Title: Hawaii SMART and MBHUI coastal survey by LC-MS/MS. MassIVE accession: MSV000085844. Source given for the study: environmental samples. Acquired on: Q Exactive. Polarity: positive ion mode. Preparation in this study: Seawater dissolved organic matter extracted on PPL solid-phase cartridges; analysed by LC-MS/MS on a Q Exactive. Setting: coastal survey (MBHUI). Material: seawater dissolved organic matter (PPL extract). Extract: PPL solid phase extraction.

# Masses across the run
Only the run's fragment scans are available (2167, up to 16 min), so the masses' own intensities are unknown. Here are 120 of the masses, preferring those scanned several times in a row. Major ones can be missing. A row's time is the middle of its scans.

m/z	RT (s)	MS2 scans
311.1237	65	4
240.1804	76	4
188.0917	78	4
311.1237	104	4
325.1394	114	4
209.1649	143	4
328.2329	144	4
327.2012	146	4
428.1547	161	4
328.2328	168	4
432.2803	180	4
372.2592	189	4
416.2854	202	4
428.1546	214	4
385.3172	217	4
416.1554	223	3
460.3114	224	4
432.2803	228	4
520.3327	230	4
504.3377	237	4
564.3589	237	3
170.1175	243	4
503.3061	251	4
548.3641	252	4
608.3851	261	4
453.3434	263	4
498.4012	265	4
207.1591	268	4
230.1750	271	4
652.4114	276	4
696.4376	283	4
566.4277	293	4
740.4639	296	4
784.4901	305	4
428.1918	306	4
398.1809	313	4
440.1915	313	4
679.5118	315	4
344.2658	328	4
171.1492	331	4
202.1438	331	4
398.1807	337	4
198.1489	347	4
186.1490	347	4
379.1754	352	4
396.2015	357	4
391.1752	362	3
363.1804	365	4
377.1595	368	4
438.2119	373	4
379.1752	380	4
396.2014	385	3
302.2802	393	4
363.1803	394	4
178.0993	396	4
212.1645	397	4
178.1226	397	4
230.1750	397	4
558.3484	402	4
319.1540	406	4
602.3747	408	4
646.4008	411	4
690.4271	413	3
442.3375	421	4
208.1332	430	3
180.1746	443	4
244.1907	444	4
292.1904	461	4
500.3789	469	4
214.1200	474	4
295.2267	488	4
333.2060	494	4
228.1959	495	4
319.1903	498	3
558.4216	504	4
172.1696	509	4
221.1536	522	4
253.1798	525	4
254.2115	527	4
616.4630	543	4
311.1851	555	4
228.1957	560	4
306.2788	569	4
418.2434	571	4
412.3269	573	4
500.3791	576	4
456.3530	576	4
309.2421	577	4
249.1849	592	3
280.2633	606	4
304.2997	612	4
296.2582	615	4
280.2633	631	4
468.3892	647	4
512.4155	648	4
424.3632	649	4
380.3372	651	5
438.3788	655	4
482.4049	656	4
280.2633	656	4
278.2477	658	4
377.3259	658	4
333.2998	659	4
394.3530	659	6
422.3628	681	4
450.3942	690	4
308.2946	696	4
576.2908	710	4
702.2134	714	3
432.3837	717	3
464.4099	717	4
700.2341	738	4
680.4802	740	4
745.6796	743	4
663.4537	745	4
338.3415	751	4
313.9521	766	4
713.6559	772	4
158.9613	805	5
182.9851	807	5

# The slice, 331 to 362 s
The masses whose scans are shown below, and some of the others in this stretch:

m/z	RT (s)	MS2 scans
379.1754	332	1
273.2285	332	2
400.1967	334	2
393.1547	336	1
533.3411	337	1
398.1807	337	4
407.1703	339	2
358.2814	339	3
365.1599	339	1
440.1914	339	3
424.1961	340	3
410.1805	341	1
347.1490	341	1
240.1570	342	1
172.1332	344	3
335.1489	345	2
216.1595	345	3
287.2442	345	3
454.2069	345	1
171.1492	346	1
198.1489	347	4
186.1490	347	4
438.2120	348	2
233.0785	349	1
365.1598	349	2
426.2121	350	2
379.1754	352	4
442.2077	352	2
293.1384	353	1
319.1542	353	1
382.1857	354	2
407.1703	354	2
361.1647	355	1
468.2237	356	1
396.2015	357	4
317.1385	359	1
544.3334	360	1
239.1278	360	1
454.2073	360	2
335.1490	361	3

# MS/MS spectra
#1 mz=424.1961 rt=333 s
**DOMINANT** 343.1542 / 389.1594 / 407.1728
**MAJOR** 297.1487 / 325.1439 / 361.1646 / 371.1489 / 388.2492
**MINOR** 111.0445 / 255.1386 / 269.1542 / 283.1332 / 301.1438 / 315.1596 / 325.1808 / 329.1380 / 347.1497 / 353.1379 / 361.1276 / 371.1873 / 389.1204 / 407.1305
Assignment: Ion C21H30NO8+, likely [M+NH4]+ of C21H26O8; structure open. Estimated probability 0.93.
Assigned peaks:
111.0445 C6H7O2+
255.1386 C17H19O2+
269.1542 C18H21O2+
283.1332 C18H19O3+
297.1487 C19H21O3+
301.1438 C18H21O4+
315.1596 C19H23O4+
325.1439 C20H21O4+
343.1542 C20H23O5+
347.1497 C19H23O6+ (loss of C2H7NO2)
361.1646 C20H25O6+ (loss of CH5NO2)
371.1489 C21H23O6+ (loss of 2 H2O + NH3)
389.1594 C21H25O7+ (loss of H2O + NH3)

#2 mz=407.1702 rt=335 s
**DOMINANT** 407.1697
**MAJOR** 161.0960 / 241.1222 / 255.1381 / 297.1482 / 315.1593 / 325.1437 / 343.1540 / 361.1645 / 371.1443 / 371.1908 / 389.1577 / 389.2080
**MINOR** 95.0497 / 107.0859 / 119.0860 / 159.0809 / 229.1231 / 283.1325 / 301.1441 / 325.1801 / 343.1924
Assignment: Elutes with scan 1, and together they fit one molecule, C21H26O8, as [M+NH4]+ there and [M+H]+ here. That would make the ion C21H27O8+.
Assigned peaks:
95.0497 C6H7O+
107.0859 C8H11+
119.0860 C9H11+
159.0809 C11H11O+
161.0960 C11H13O+
229.1231 C15H17O2+
241.1222 C16H17O2+
255.1381 C17H19O2+
301.1441 C18H21O4+
315.1593 C19H23O4+ (loss of C2H4O4)
325.1437 C20H21O4+
343.1540 C20H23O5+ (loss of CH2O2 + H2O)
361.1645 C20H25O6+ (loss of CH2O2)
407.1697 C21H27O8+ precursor

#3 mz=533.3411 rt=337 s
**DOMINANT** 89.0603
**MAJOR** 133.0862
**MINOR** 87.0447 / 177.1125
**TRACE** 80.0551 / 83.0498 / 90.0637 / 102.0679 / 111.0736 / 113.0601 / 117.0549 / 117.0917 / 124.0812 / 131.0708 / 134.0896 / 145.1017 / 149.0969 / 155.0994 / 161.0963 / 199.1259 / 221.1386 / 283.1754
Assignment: Fragments with one fitting formula: 133.0862 C6H13O3+, 117.0549 C5H9O3+, 89.0603 C4H9O2+, 87.0447 C4H7O2+. Often a marker: 133.0862 (polyethylene glycol unit), 89.0603 (polyethylene glycol unit); isomers are possible.

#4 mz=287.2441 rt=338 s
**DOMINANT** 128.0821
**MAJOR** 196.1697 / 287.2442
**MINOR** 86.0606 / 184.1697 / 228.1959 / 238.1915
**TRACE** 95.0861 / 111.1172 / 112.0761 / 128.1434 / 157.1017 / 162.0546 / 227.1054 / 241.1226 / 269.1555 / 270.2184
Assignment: Ion C14H31N4O2+, likely [M+H]+ of C14H30N4O2; structure open. Estimated probability 0.75.
Assigned peaks:
86.0606 C4H8NO+
128.0821 C5H10N3O+
128.1434 C8H18N+
184.1697 C11H22NO+
196.1697 C12H22NO+ (loss of C2H9N3O)
228.1959 C13H26NO2+ (loss of CH5N3)
238.1915 C13H24N3O+
287.2442 C14H31N4O2+ precursor

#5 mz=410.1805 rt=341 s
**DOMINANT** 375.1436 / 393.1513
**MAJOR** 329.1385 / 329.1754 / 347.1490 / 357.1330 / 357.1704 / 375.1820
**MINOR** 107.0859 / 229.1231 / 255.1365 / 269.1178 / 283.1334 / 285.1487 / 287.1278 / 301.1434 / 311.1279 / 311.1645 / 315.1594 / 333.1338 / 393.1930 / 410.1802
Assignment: Ion C20H28NO8+, likely [M+NH4]+ of C20H24O8; structure open. Estimated probability 0.95.
Assigned peaks:
107.0859 C8H11+
229.1231 C15H17O2+
269.1178 C17H17O3+
283.1334 C18H19O3+
285.1487 C18H21O3+
287.1278 C17H19O4+
301.1434 C18H21O4+
311.1279 C19H19O4+
315.1594 C19H23O4+ (loss of CH5NO4)
329.1385 C19H21O5+
333.1338 C18H21O6+ (loss of C2H7NO2)
347.1490 C19H23O6+ (loss of CH5NO2)
410.1802 C20H28NO8+ precursor

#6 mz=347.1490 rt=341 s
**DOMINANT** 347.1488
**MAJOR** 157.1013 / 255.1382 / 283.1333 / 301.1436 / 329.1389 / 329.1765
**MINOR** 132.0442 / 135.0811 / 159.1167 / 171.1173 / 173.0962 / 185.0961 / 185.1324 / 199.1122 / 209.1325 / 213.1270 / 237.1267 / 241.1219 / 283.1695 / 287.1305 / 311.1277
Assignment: The ion is C19H23O6+. Estimated probability 1.00.
Assigned peaks:
135.0811 C9H11O+
157.1013 C12H13+
159.1167 C12H15+
171.1173 C13H15+
173.0962 C12H13O+
185.0961 C13H13O+
185.1324 C14H17+
199.1122 C14H15O+
209.1325 C16H17+
255.1382 C17H19O2+ (loss of C2H4O4)
283.1333 C18H19O3+ (loss of CH2O2 + H2O)
301.1436 C18H21O4+ (loss of CH2O2)
329.1389 C19H21O5+ (loss of H2O)
347.1488 C19H23O6+ precursor

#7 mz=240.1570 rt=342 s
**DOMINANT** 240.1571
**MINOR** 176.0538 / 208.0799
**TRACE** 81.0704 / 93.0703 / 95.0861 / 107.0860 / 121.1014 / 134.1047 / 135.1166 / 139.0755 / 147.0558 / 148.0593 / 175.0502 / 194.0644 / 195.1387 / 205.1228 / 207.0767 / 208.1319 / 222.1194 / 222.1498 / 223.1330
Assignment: Precursor loses CH4O to 208.1319.

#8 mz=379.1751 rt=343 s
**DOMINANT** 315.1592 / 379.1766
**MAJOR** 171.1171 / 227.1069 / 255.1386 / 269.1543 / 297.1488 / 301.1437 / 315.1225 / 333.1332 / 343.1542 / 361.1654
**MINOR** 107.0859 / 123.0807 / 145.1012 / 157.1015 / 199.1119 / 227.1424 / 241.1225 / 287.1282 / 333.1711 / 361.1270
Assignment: Ion C20H27O7+, likely [M+H]+ of C20H26O7; structure open. Estimated probability 0.93.
Assigned peaks:
107.0859 C8H11+
123.0807 C8H11O+
145.1012 C11H13+
157.1015 C12H13+
171.1171 C13H15+
199.1119 C14H15O+
227.1069 C15H15O2+
241.1225 C16H17O2+
255.1386 C17H19O2+
269.1543 C18H21O2+
287.1282 C17H19O4+ (loss of C3H8O3)
297.1488 C19H21O3+
301.1437 C18H21O4+ (loss of C2H6O3)
315.1592 C19H23O4+ (loss of CH2O2 + H2O)
333.1711 C19H25O5+ (loss of CH2O2)
343.1542 C20H23O5+ (loss of 2 H2O)
361.1654 C20H25O6+ (loss of H2O)
379.1766 C20H27O7+ precursor

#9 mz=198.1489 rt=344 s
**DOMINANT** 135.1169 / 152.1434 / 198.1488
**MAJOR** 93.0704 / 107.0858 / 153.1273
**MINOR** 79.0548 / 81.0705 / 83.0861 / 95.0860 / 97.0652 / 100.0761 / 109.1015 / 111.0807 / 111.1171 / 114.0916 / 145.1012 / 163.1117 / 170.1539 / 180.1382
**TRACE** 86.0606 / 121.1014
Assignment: The ion is C11H20NO2+. Estimated probability 1.00.
Assigned peaks:
79.0548 C6H7+
81.0705 C6H9+
83.0861 C6H11+
86.0606 C4H8NO+
93.0704 C7H9+
95.0860 C7H11+
97.0652 C6H9O+
100.0761 C5H10NO+ (loss of C6H10O)
107.0858 C8H11+ (loss of C3H9NO2)
109.1015 C8H13+ (loss of C3H7NO2)
111.0807 C7H11O+ (loss of C4H9NO)
111.1171 C8H15+ (loss of C3H5NO2)
114.0916 C6H12NO+ (loss of C5H8O)
121.1014 C9H13+ (loss of C2H7NO2)
135.1169 C10H15+ (loss of CH5NO2)
145.1012 C11H13+ (loss of 2 H2O + NH3)
152.1434 C10H18N+ (loss of CH2O2)
153.1273 C10H17O+ (loss of CH3NO)
163.1117 C11H15O+ (loss of H2O + NH3)
170.1539 C10H20NO+ (loss of CO)
180.1382 C11H18NO+ (loss of H2O)
198.1488 C11H20NO2+ precursor

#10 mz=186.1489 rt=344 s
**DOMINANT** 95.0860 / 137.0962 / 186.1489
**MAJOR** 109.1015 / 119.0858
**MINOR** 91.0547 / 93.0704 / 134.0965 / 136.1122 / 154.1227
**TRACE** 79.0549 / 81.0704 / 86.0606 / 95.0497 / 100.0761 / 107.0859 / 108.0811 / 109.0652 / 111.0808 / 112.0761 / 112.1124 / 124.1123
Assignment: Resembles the [M+H]+ spectrum of gabapentin (NCC1(CC(=O)O)CCCCC1, m/z 172.1332); the precursor differs by +CH2. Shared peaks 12, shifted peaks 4. Formula C10H19NO2, [M+H]+. The formula is firmer than the structure.
Assigned peaks:
79.0549 C6H7+
81.0704 C6H9+
91.0547 C7H7+
93.0704 C7H9+
95.0860 C7H11+ (loss of C3H9NO2)
107.0859 C8H11+
109.1015 C8H13+ (loss of C2H7NO2)
112.1124 C7H14N+ (loss of C3H6O2)
119.0858 C9H11+
124.1123 C8H14N+ (loss of C2H6O2)
136.1122 C9H14N+
137.0962 C9H13O+
154.1227 C9H16NO+ (loss of CH4O)
186.1489 C10H20NO2+ precursor

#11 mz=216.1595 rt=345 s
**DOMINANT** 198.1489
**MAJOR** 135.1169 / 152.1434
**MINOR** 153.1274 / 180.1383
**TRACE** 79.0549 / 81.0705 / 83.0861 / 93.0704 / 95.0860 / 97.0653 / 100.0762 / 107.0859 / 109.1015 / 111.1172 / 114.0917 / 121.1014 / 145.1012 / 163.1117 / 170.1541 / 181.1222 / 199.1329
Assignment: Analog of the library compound (CCCC(C)CC(CN)CC(=O)O); mass difference +27.9949, +CO. (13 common, 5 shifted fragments) That gives C11H21NO3 ([M+H]+). The link is tentative.
Assigned peaks:
79.0549 C6H7+
81.0705 C6H9+
83.0861 C6H11+
93.0704 C7H9+
95.0860 C7H11+
97.0653 C6H9O+
100.0762 C5H10NO+
107.0859 C8H11+
109.1015 C8H13+
111.1172 C8H15+
135.1169 C10H15+
152.1434 C10H18N+ (loss of CH2O2 + H2O)
153.1274 C10H17O+ (loss of CH5NO2)
163.1117 C11H15O+ (loss of 2 H2O + NH3)
170.1541 C10H20NO+ (loss of CH2O2)
180.1383 C11H18NO+ (loss of 2 H2O)
181.1222 C11H17O2+ (loss of H2O + NH3)
198.1489 C11H20NO2+ (loss of H2O)
199.1329 C11H19O3+ (loss of NH3)

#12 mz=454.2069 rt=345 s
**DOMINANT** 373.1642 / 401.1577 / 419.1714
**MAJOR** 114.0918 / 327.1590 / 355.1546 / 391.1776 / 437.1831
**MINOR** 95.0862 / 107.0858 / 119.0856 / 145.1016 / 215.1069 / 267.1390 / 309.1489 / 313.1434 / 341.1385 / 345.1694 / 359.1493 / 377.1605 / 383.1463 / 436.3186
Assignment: The ion is C22H32NO9+. Estimated probability 0.99. Class: Prenol lipids.
Assigned peaks:
95.0862 C7H11+
107.0858 C8H11+
119.0856 C9H11+
145.1016 C11H13+
215.1069 C14H15O2+
309.1489 C20H21O3+
313.1434 C19H21O4+
341.1385 C20H21O5+
355.1546 C21H23O5+
359.1493 C20H23O6+
377.1605 C20H25O7+ (loss of C2H7NO2)
391.1776 C21H27O7+ (loss of CH5NO2)
419.1714 C22H27O8+ (loss of H2O + NH3)
437.1831 C22H29O9+ (loss of NH3)

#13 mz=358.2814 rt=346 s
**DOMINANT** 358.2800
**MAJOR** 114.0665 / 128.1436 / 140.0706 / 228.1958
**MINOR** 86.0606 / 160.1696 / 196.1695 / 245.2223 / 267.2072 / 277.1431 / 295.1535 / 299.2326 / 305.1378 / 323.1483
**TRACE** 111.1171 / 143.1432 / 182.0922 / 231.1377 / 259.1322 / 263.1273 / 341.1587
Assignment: Formula candidates: C17H36N5O3+ 0.22. Fragments with one fitting formula: 160.1696 C9H22NO+, 143.1432 C9H19O+, 140.0706 C7H10NO2+, 128.1436 C8H18N+, 114.0665 C4H8N3O+, 111.1171 C8H15+, 86.0606 C4H8NO+.

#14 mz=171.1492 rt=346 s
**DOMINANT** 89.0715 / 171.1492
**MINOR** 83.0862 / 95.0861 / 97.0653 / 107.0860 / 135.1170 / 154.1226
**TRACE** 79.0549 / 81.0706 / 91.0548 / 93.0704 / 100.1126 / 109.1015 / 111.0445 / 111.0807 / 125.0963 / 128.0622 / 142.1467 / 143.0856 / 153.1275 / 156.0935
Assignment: Ion C9H19N2O+, likely [M+H]+ of C9H18N2O; structure open. Estimated probability 0.94.
Ranked candidates for C9H18N2O [M+H]+:
9% 2-amino-N-cyclohexylpropanamide, CC(N)C(=O)NC1CCCCC1
5% 3-amino-N-cyclohexylpropanamide, NCCC(=O)NC1CCCCC1
4% 3-(cyclohexylamino)propanamide, NC(=O)CCNC1CCCCC1
82% not listed
Assigned peaks:
79.0549 C6H7+
83.0862 C6H11+ (loss of C3H8N2O)
89.0715 C3H9N2O+ (loss of C6H10)
93.0704 C7H9+
95.0861 C7H11+ (loss of C2H8N2O)
97.0653 C6H9O+ (loss of C3H10N2)
100.1126 C6H14N+ (loss of C3H5NO)
107.0860 C8H11+
109.1015 C8H13+ (loss of CH6N2O)
154.1226 C9H16NO+ (loss of NH3)
171.1492 C9H19N2O+ precursor

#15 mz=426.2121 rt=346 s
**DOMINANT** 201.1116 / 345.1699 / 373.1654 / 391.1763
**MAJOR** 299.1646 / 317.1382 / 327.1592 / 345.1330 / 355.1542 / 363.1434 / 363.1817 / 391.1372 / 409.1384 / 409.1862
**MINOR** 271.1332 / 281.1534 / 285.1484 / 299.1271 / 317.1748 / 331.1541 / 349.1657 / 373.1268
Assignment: Ion C21H32NO8+, likely [M+NH4]+ of C21H28O8; structure open. Estimated probability 0.96.
Assigned peaks:
299.1646 C19H23O3+
317.1748 C19H25O4+
327.1592 C20H23O4+
331.1541 C19H23O5+
345.1699 C20H25O5+
349.1657 C19H25O6+ (loss of C2H7NO2)
355.1542 C21H23O5+
363.1817 C20H27O6+ (loss of CH5NO2)
373.1654 C21H25O6+ (loss of 2 H2O + NH3)
391.1763 C21H27O7+ (loss of H2O + NH3)
409.1862 C21H29O8+ (loss of NH3)

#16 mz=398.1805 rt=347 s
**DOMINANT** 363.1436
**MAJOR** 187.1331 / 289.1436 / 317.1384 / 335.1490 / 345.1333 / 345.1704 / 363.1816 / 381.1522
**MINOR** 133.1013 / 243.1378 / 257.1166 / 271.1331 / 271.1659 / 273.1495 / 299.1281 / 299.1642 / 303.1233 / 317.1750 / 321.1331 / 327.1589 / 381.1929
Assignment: Ion C19H28NO8+, likely [M+NH4]+ of C19H24O8; structure open. Estimated probability 0.96.
Assigned peaks:
133.1013 C10H13+
187.1331 C10H19O3+
243.1378 C16H19O2+
271.1331 C17H19O3+
273.1495 C17H21O3+
289.1436 C17H21O4+
299.1281 C18H19O4+
303.1233 C17H19O5+
317.1384 C18H21O5+
335.1490 C18H23O6+ (loss of CH5NO2)
345.1333 C19H21O6+ (loss of 2 H2O + NH3)

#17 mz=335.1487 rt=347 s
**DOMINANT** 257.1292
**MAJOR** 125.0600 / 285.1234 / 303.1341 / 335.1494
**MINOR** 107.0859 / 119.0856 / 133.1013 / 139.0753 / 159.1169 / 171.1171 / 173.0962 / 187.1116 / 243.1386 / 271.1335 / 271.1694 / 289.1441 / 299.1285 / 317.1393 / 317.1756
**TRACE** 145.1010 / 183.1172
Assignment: Best ion formula, uncertain: C18H23O6+.

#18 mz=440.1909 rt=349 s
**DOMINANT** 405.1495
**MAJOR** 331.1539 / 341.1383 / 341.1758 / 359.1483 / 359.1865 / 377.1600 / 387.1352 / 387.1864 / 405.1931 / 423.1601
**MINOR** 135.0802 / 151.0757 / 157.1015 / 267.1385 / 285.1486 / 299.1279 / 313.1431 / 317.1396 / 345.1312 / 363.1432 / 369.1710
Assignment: Ion C21H30NO9+, likely [M+NH4]+ of C21H26O9; structure open. Estimated probability 0.94.
Assigned peaks:
135.0802 C9H11O+
151.0757 C9H11O2+
157.1015 C12H13+
267.1385 C18H19O2+
285.1486 C18H21O3+
299.1279 C18H19O4+
317.1396 C18H21O5+
331.1539 C19H23O5+
341.1383 C20H21O5+
377.1600 C20H25O7+ (loss of CH5NO2)

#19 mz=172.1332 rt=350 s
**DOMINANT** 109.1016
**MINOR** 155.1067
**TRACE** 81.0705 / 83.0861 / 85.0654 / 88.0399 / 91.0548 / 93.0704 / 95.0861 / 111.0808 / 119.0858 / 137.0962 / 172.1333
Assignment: The ion is C9H18NO2+. Estimated probability 1.00.
Assigned peaks:
81.0705 C6H9+ (loss of C3H9NO2)
83.0861 C6H11+ (loss of C3H7NO2)
95.0861 C7H11+ (loss of C2H7NO2)
109.1016 C8H13+ (loss of CH5NO2)
111.0808 C7H11O+ (loss of C2H7NO)
119.0858 C9H11+ (loss of 2 H2O + NH3)
137.0962 C9H13O+ (loss of H2O + NH3)
155.1067 C9H15O2+ (loss of NH3)
172.1333 C9H18NO2+ precursor

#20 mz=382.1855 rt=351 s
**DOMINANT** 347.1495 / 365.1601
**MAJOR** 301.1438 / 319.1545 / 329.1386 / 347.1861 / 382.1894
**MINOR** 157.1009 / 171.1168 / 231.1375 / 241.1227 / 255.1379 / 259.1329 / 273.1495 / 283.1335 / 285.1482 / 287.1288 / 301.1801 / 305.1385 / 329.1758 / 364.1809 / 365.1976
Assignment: Ion C19H28NO7+, likely [M+NH4]+ of C19H24O7; structure open. Estimated probability 0.96.
Assigned peaks:
157.1009 C12H13+
171.1168 C13H15+
241.1227 C16H17O2+
255.1379 C17H19O2+
259.1329 C16H19O3+
273.1495 C17H21O3+
283.1335 C18H19O3+
287.1288 C17H19O4+
301.1438 C18H21O4+
305.1385 C17H21O5+ (loss of C2H7NO2)
319.1545 C18H23O5+ (loss of CH5NO2)
329.1386 C19H21O5+ (loss of 2 H2O + NH3)
347.1495 C19H23O6+ (loss of H2O + NH3)
365.1601 C19H25O7+ (loss of NH3)
382.1894 C19H28NO7+ precursor

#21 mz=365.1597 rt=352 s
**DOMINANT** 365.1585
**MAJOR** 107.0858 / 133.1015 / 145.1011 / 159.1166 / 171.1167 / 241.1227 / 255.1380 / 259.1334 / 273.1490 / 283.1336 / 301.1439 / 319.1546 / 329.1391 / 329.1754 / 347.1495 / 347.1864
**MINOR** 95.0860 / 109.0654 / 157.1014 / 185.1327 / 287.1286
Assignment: Elutes with scan 20, and together they fit one molecule, C19H24O7, as [M+NH4]+ there and [M+H]+ here. The ion is then C19H25O7+.
Assigned peaks:
95.0860 C7H11+
107.0858 C8H11+
109.0654 C7H9O+
133.1015 C10H13+
145.1011 C11H13+
157.1014 C12H13+
159.1166 C12H15+
171.1167 C13H15+
185.1327 C14H17+
241.1227 C16H17O2+
255.1380 C17H19O2+
259.1334 C16H19O3+
273.1490 C17H21O3+ (loss of C2H4O4)
283.1336 C18H19O3+
287.1286 C17H19O4+ (loss of C2H6O3)
301.1439 C18H21O4+ (loss of CH2O2 + H2O)
319.1546 C18H23O5+ (loss of CH2O2)
329.1391 C19H21O5+ (loss of 2 H2O)
347.1495 C19H23O6+ (loss of H2O)
365.1585 C19H25O7+ precursor

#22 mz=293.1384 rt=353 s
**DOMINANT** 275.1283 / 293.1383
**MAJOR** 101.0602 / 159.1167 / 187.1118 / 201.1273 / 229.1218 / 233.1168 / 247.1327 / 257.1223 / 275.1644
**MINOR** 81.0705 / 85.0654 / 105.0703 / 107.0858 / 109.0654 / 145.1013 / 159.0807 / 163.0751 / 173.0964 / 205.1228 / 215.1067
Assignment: The ion is C16H21O5+. Estimated probability 1.00.
Assigned peaks:
81.0705 C6H9+
85.0654 C5H9O+
101.0602 C5H9O2+
105.0703 C8H9+
107.0858 C8H11+
109.0654 C7H9O+
145.1013 C11H13+
159.0807 C11H11O+
159.1167 C12H15+
163.0751 C10H11O2+
173.0964 C12H13O+
187.1118 C13H15O+
201.1273 C14H17O+ (loss of C2H4O4)
205.1228 C13H17O2+ (loss of C3H4O3)
215.1067 C14H15O2+ (loss of C2H6O3)
247.1327 C15H19O3+ (loss of CH2O2)
275.1283 C16H19O4+ (loss of H2O)
293.1383 C16H21O5+ precursor

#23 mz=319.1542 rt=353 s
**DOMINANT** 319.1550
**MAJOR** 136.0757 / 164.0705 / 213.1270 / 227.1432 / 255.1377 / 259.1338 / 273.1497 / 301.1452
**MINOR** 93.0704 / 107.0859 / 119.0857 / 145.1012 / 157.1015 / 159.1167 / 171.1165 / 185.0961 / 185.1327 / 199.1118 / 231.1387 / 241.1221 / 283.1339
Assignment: The ion is C18H23O5+. Estimated probability 0.94.
Assigned peaks:
93.0704 C7H9+
107.0859 C8H11+
119.0857 C9H11+
145.1012 C11H13+
157.1015 C12H13+
159.1167 C12H15+
171.1165 C13H15+
185.0961 C13H13O+
185.1327 C14H17+
199.1118 C14H15O+
227.1432 C16H19O+ (loss of C2H4O4)
231.1387 C15H19O2+ (loss of C3H4O3)
259.1338 C16H19O3+ (loss of C2H4O2)
273.1497 C17H21O3+ (loss of CH2O2)
283.1339 C18H19O3+ (loss of 2 H2O)
301.1452 C18H21O4+ (loss of H2O)
319.1550 C18H23O5+ precursor

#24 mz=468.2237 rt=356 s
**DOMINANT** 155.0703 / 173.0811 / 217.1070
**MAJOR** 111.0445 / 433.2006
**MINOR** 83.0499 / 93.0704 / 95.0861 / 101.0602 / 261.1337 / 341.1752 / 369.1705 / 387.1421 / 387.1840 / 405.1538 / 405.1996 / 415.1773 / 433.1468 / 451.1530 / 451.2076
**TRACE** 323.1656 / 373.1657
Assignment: Formula candidates: C23H34NO9+ 0.17. Fragments with one fitting formula: 155.0703 C8H11O3+, 111.0445 C6H7O2+, 101.0602 C5H9O2+, 95.0861 C7H11+, 93.0704 C7H9+, 83.0499 C5H7O+.

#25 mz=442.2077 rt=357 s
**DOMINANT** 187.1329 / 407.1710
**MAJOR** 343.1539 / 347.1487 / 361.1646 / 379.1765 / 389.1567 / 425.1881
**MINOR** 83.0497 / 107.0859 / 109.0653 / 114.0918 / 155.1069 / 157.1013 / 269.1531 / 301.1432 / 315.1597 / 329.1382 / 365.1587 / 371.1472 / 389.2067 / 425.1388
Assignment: The ion is C21H32NO9+. Estimated probability 0.97.
Assigned peaks:
83.0497 C5H7O+
107.0859 C8H11+
109.0653 C7H9O+
155.1069 C9H15O2+
157.1013 C12H13+
187.1329 C10H19O3+
315.1597 C19H23O4+
361.1646 C20H25O6+
379.1765 C20H27O7+ (loss of CH5NO2)
389.2067 C18H31NO8+•
407.1710 C21H27O8+ (loss of H2O + NH3)

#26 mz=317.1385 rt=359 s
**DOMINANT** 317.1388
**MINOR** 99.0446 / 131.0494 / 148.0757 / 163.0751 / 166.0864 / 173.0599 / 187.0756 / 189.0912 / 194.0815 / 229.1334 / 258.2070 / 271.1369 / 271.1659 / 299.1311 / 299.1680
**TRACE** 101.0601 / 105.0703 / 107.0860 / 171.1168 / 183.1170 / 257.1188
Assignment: The ion is C18H21O5+. Estimated probability 1.00.
Assigned peaks:
99.0446 C5H7O2+
101.0601 C5H9O2+
105.0703 C8H9+
107.0860 C8H11+
131.0494 C9H7O+
163.0751 C10H11O2+
171.1168 C13H15+
173.0599 C11H9O2+
183.1170 C14H15+
187.0756 C12H11O2+
189.0912 C12H13O2+
257.1188 C16H17O3+ (loss of C2H4O2)
317.1388 C18H21O5+ precursor

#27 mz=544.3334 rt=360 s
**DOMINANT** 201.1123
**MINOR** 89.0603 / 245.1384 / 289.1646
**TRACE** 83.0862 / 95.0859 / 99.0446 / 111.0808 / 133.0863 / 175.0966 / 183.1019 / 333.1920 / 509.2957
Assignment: Tentatively O=C(CCCCCCC(=O)OCCOCCOCCOCCO)OCCOCCOCCOCCO (C24H46O12, [M+NH4]+). Estimated probability 0.62. Class: Fatty Acyls.
Ranked candidates for C24H46O12 [M+NH4]+:
62% O=C(CCCCCCC(=O)OCCOCCOCCOCCO)OCCOCCOCCOCCO
38% not listed
Assigned peaks:
83.0862 C6H11+
89.0603 C4H9O2+
111.0808 C7H11O+
133.0863 C6H13O3+
183.1019 C10H15O3+
201.1123 C10H17O4+
245.1384 C12H21O5+
289.1646 C14H25O6+
509.2957 C24H45O11+ (loss of H2O + NH3)

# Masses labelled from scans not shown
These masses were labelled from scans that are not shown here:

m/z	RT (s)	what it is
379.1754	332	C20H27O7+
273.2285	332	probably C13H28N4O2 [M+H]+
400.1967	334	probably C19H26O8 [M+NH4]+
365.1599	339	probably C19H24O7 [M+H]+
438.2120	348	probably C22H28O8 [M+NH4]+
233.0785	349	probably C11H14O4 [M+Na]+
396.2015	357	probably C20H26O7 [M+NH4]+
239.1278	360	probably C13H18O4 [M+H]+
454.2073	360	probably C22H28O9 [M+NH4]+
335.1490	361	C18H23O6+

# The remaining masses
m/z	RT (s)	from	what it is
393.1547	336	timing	probably [M+H]+ of the molecule that gives 410.1805 (C20H24O8)
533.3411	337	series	likely a PEG-type polymer or detergent, one of a series 44.026 Da apart in neutral mass
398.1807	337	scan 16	probably C19H24O8 [M+NH4]+
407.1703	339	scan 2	probably C21H26O8 [M+H]+
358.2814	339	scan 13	unassigned
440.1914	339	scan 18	probably C21H26O9 [M+NH4]+
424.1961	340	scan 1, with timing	probably [M+NH4]+ of the molecule that gives 407.1703 (C21H26O8)
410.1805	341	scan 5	probably C20H24O8 [M+NH4]+
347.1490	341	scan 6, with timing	probably [M+H-H2O]+ of the molecule that gives 365.1599 (C19H24O7)
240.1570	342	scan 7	unassigned
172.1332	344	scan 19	C9H18NO2+
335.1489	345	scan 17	tentatively C18H23O6+
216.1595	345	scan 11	probably C11H21NO3 [M+H]+
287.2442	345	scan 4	probably C14H30N4O2 [M+H]+
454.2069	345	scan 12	C22H32NO9+
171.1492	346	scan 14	probably C9H18N2O [M+H]+
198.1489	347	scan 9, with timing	probably [M+H-H2O]+ of the molecule that gives 216.1595 (C11H21NO3)
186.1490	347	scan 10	probably C10H19NO2 [M+H]+
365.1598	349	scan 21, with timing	probably [M+H]+ of the molecule that gives 382.1857 (C19H24O7)
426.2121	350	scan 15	probably C21H28O8 [M+NH4]+
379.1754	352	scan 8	probably C20H26O7 [M+H]+
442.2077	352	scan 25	C21H32NO9+
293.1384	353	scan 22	C16H21O5+
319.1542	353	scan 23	C18H23O5+
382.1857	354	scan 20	probably C19H24O7 [M+NH4]+
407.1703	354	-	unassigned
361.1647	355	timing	probably [M+H-H2O]+ of the molecule that gives 379.1754 (C20H26O7)
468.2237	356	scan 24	unassigned
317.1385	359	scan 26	C18H21O5+
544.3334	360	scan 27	tentatively O=C(CCCCCCC(=O)OCCOCCOCCOCCO)OCCOCCOCCOCCO, C24H46O12 [M+NH4]+, usually a lab contaminant

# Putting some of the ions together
- At 339 s, 2 masses probably come from one molecule, C21H26O8: 407.1703 [M+H]+ and 424.1961 [M+NH4]+.
- At 339 s, 2 masses probably come from one molecule, C19H24O7: 365.1599 [M+H]+ and 347.1490 [M+H-H2O]+.
- At 341 s, 2 masses probably come from one molecule, C20H24O8: 410.1805 [M+NH4]+ and 393.1547 [M+H]+.
- At 345 s, 2 masses probably come from one molecule, C11H21NO3: 216.1595 [M+H]+ and 198.1489 [M+H-H2O]+.
- At 352 s, 2 masses probably come from one molecule, C20H26O7: 379.1754 [M+H]+ and 361.1647 [M+H-H2O]+.
- At 354 s, 2 masses probably come from one molecule, C19H24O7: 382.1857 [M+NH4]+ and 365.1598 [M+H]+.